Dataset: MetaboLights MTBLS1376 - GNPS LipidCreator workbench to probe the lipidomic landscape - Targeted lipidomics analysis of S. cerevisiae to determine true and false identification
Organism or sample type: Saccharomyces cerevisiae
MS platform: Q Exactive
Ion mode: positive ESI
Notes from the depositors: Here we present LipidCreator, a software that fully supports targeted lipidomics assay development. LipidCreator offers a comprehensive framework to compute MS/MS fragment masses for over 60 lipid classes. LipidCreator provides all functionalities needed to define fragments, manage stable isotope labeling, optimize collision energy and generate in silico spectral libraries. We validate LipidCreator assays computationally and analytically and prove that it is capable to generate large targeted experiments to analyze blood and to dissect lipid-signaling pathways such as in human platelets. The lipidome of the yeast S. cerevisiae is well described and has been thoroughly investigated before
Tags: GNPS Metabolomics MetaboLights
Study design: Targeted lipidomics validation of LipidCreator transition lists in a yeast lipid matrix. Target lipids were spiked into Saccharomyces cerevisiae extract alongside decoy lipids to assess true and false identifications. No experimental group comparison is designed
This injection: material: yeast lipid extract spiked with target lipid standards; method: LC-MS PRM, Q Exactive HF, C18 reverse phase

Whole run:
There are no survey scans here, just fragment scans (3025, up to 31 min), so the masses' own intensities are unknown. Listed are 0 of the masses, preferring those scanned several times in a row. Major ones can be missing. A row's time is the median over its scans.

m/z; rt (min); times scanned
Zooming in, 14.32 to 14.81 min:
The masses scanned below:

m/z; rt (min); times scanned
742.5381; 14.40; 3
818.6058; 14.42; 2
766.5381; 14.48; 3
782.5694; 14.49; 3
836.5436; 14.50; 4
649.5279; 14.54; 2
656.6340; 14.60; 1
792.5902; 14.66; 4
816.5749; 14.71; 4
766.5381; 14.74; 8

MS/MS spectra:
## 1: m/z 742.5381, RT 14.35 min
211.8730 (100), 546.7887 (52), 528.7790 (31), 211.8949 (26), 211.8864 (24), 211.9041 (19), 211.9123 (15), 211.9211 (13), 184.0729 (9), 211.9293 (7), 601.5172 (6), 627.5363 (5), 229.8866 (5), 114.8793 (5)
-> Best ion formula, uncertain: C41H77NO8P+. A better scan would help confirm this. Some main peaks are unassigned, so the spectrum may be mixed.

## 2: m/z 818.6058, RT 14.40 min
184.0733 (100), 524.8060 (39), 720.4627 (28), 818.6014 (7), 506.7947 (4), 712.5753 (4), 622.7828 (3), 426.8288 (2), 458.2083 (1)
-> Lipid: PC O-40:7 (C48H84NO7P, [M+H]+). Sum composition; the individual chains are not resolved.

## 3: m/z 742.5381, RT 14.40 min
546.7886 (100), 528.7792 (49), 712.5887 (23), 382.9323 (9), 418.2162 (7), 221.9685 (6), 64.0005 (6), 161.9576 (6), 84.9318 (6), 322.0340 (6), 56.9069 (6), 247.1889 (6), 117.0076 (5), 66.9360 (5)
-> Best ion formula, uncertain: C41H77NO8P+. A better scan would help confirm this. Some main peaks are unassigned, so the spectrum may be mixed.

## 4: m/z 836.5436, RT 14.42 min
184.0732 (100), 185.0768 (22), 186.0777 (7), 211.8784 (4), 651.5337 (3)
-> C46H79NO10P+; most likely C46H78NO10P as [M+H]+. No structure assigned.

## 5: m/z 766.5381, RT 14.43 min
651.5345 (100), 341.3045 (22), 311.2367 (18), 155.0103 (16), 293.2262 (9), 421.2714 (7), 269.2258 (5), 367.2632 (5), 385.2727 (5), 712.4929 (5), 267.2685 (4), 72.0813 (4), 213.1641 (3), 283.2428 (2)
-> Best ion formula, uncertain: C43H77NO8P+.
Peaks:
155.0103 C3H8O5P+
267.2685 C18H35O+
269.2258 C20H29+
293.2262 C22H29+
311.2367 C22H31O+
341.3045 C21H41O3+
367.2632 C25H35O2+
385.2727 C18H42O6P+
421.2714 C21H42O6P+
651.5345 C39H74NO4P+•
712.4929 C39H71NO8P+ (C4H6 lost)

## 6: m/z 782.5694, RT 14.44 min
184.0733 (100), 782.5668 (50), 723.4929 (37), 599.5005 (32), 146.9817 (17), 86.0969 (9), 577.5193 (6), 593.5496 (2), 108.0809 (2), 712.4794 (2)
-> Ion formula C42H82NNaO8P+; adduct and structure open.
Peaks:
86.0969 C5H12N+
146.9817 C2H5NaO4P+
577.5193 C37H69O4+
599.5005 C37H68NaO4+
723.4929 C39H73NaO8P+ (C3H9N lost)
782.5668 C42H82NNaO8P+ precursor

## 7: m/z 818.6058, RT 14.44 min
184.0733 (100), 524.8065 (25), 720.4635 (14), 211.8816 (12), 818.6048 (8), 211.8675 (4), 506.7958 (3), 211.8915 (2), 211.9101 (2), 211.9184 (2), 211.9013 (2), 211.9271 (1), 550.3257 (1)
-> ether phosphatidylcholine; PC O-40:7; C48H84NO7P; [M+H]+.

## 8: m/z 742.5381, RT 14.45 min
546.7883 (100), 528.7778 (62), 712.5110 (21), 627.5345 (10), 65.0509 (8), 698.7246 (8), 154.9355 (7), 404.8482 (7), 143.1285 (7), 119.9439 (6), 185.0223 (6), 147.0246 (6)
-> Best ion formula, uncertain: C41H77NO8P+. A better scan would help confirm this. Some main peaks are unassigned, so the spectrum may be mixed.

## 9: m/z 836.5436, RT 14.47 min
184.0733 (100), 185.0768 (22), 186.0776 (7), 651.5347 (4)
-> C46H79NO10P+; most likely C46H78NO10P as [M+H]+. No structure assigned.

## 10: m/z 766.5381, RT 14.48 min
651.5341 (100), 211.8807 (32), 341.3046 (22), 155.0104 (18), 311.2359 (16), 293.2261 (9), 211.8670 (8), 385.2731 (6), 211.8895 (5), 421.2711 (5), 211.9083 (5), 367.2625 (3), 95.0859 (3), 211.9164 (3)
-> Best ion formula, uncertain: C43H77NO8P+.
Peaks:
155.0104 C3H8O5P+
293.2261 C22H29+
341.3046 C21H41O3+
385.2731 C25H37O3+
421.2711 C21H42O6P+
651.5341 C39H74NO4P+•

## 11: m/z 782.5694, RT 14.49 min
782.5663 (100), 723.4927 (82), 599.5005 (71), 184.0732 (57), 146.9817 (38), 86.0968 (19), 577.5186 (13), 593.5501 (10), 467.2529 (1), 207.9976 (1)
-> [M+Na]+ of PC 34:1, C42H82NO8P.
Peaks:
86.0968 C5H12N+
146.9817 C2H5NaO4P+
599.5005 C37H68NaO4+
723.4927 C39H73NaO8P+ (C3H9N lost)
782.5663 C42H82NNaO8P+ precursor

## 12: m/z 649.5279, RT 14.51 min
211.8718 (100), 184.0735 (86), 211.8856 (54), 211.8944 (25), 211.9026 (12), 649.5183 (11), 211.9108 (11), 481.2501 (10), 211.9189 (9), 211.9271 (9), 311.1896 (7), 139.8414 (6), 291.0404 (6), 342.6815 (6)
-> SM 30:0;O2, C35H73N2O6P, [M+H]+; sphingomyelin by its class-specific fragments.

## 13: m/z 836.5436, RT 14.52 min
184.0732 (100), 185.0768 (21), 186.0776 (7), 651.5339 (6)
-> C46H79NO10P+; most likely C46H78NO10P as [M+H]+. No structure assigned.

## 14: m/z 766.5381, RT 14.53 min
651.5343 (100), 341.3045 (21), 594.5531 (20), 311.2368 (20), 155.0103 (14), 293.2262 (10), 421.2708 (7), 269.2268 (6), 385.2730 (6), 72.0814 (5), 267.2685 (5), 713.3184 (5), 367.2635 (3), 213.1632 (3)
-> Best ion formula, uncertain: C43H77NO8P+.
Peaks:
155.0103 C3H8O5P+
267.2685 C18H35O+
269.2268 C20H29+
293.2262 C22H29+
311.2368 C22H31O+
341.3045 C21H41O3+
385.2730 C25H37O3+
421.2708 C21H42O6P+
651.5343 C39H74NO4P+•

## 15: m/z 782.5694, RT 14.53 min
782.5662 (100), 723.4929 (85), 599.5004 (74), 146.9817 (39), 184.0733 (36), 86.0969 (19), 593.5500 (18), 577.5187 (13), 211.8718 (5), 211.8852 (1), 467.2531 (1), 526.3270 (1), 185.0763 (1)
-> [M+Na]+ of PC 34:1, C42H82NO8P.
Peaks:
86.0969 C5H12N+
146.9817 C2H5NaO4P+
599.5004 C37H68NaO4+
723.4929 C39H73NaO8P+ (C3H9N lost)
782.5662 C42H82NNaO8P+ precursor

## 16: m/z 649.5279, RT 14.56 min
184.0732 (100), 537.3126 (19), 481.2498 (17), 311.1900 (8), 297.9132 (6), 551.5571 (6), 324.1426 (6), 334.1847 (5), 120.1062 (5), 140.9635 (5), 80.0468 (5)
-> Lipid: SM 30:0;O2 (C35H73N2O6P, [M+H]+).

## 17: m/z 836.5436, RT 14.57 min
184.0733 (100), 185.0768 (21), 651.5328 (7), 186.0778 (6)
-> C46H79NO10P+; most likely C46H78NO10P as [M+H]+. No structure assigned.

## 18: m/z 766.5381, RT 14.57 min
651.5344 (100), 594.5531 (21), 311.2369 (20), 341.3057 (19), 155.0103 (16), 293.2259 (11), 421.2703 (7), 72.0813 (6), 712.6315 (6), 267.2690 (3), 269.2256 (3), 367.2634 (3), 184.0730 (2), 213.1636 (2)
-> Best ion formula, uncertain: C43H77NO8P+.
Peaks:
155.0103 C3H8O5P+
293.2259 C22H29+
311.2369 C22H31O+
341.3057 C21H41O3+
651.5344 C39H74NO4P+•

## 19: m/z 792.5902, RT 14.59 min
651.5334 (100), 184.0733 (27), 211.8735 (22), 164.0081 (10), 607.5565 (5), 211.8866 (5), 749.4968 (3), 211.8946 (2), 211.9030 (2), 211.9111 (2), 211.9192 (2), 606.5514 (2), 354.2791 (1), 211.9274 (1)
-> Tentatively the lipid PC O-38:6 (C46H82NO7P, [M+H]+).

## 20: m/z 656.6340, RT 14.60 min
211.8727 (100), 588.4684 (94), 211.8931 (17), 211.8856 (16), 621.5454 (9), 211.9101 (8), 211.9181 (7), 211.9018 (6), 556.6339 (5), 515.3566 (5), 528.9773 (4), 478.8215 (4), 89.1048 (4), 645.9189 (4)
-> Likely inorganic or metal-containing ion.

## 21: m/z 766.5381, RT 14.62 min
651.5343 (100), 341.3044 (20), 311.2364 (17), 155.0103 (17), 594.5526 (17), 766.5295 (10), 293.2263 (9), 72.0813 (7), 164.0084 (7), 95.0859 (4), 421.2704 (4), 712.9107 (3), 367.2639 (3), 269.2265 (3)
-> Best ion formula, uncertain: C43H77NO8P+.
Peaks:
155.0103 C3H8O5P+
293.2263 C22H29+
311.2364 C22H31O+
341.3044 C21H41O3+
651.5343 C39H74NO4P+•

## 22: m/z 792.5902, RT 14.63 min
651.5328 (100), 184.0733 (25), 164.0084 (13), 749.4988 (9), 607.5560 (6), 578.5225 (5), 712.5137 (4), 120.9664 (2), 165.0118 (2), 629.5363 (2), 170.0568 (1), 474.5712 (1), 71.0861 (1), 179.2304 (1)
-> Tentatively the lipid PC O-38:6 (C46H82NO7P, [M+H]+).
Peaks:
651.5328 C36H76O7P+

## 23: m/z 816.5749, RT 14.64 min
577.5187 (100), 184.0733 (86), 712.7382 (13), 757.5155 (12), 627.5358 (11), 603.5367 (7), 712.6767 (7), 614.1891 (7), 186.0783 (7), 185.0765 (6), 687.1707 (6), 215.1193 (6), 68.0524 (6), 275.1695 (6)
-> Tentatively the lipid PC 36:3;O2 (C44H82NO10P, [M+H]+). A better scan would help confirm this.
Peaks:
577.5187 C37H69O4+
603.5367 C39H71O4+
627.5358 C41H71O4+

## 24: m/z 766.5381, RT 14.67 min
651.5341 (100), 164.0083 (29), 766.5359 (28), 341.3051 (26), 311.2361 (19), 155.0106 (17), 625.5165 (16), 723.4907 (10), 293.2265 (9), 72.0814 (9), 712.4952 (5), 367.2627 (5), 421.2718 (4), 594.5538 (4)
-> Ion formula C43H77NO8P+; adduct and structure open. Class: Glycerophospholipids.
Peaks:
155.0106 C3H8O5P+
293.2265 C22H29+
341.3051 C21H41O3+
367.2627 C25H35O2+
651.5341 C39H74NO4P+•
766.5359 C43H77NO8P+ precursor

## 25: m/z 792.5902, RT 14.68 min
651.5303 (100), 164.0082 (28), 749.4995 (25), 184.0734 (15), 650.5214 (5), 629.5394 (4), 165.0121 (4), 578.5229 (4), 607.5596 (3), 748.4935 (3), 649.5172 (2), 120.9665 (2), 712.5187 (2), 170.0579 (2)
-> Best ion formula, uncertain: C46H83NO7P+.

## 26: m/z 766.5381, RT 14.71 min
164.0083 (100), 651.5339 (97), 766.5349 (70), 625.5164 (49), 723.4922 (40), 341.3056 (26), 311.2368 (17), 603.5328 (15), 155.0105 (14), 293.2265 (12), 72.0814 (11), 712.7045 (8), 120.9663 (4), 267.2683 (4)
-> Fragments are those of a phosphatidylethanolamine. Mass fits PE 38:5, C43H76NO8P, as [M+H]+.
Peaks:
72.0814 C4H10N+
155.0105 C3H8O5P+
267.2683 C18H35O+
293.2265 C22H29+
311.2368 C22H31O+
341.3056 C21H41O3+
651.5339 C39H74NO4P+•
766.5349 C43H77NO8P+ precursor

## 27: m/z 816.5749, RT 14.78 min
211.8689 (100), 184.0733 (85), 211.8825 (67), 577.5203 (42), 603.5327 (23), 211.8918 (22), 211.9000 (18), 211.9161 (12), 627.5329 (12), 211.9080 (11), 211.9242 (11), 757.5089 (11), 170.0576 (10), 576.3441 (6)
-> Best ion formula, uncertain: C44H83NO10P+. Some main peaks are unassigned, so the spectrum may be mixed.

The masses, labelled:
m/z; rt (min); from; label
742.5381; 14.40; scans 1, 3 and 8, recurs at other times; tentatively C41H77NO8P+ (the spectrum may be mixed) (perhaps background, or a peak's tail)
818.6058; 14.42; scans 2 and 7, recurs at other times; PC O-40:7, C48H84NO7P [M+H]+ (perhaps background, or a peak's tail)
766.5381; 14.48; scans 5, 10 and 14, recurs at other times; tentatively C43H77NO8P+ (perhaps background, or a peak's tail)
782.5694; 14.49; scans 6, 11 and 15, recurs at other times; PC 34:1, C42H82NO8P [M+Na]+ (perhaps background, or a peak's tail)
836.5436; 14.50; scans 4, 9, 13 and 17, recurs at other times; probably C46H78NO10P [M+H]+ (perhaps background, or a peak's tail)
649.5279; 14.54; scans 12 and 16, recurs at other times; SM 30:0;O2, C35H73N2O6P [M+H]+ (perhaps background, or a peak's tail)
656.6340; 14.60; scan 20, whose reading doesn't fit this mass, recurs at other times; not assigned (perhaps background, or a peak's tail)
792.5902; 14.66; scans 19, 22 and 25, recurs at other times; tentatively PC O-38:6, C46H82NO7P [M+H]+ (perhaps background, or a peak's tail)
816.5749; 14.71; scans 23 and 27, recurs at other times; tentatively PC 36:3;O2, C44H82NO10P [M+H]+ (perhaps background, or a peak's tail)
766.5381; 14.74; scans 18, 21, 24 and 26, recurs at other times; PE 38:5, C43H76NO8P [M+H]+ (perhaps background, or a peak's tail)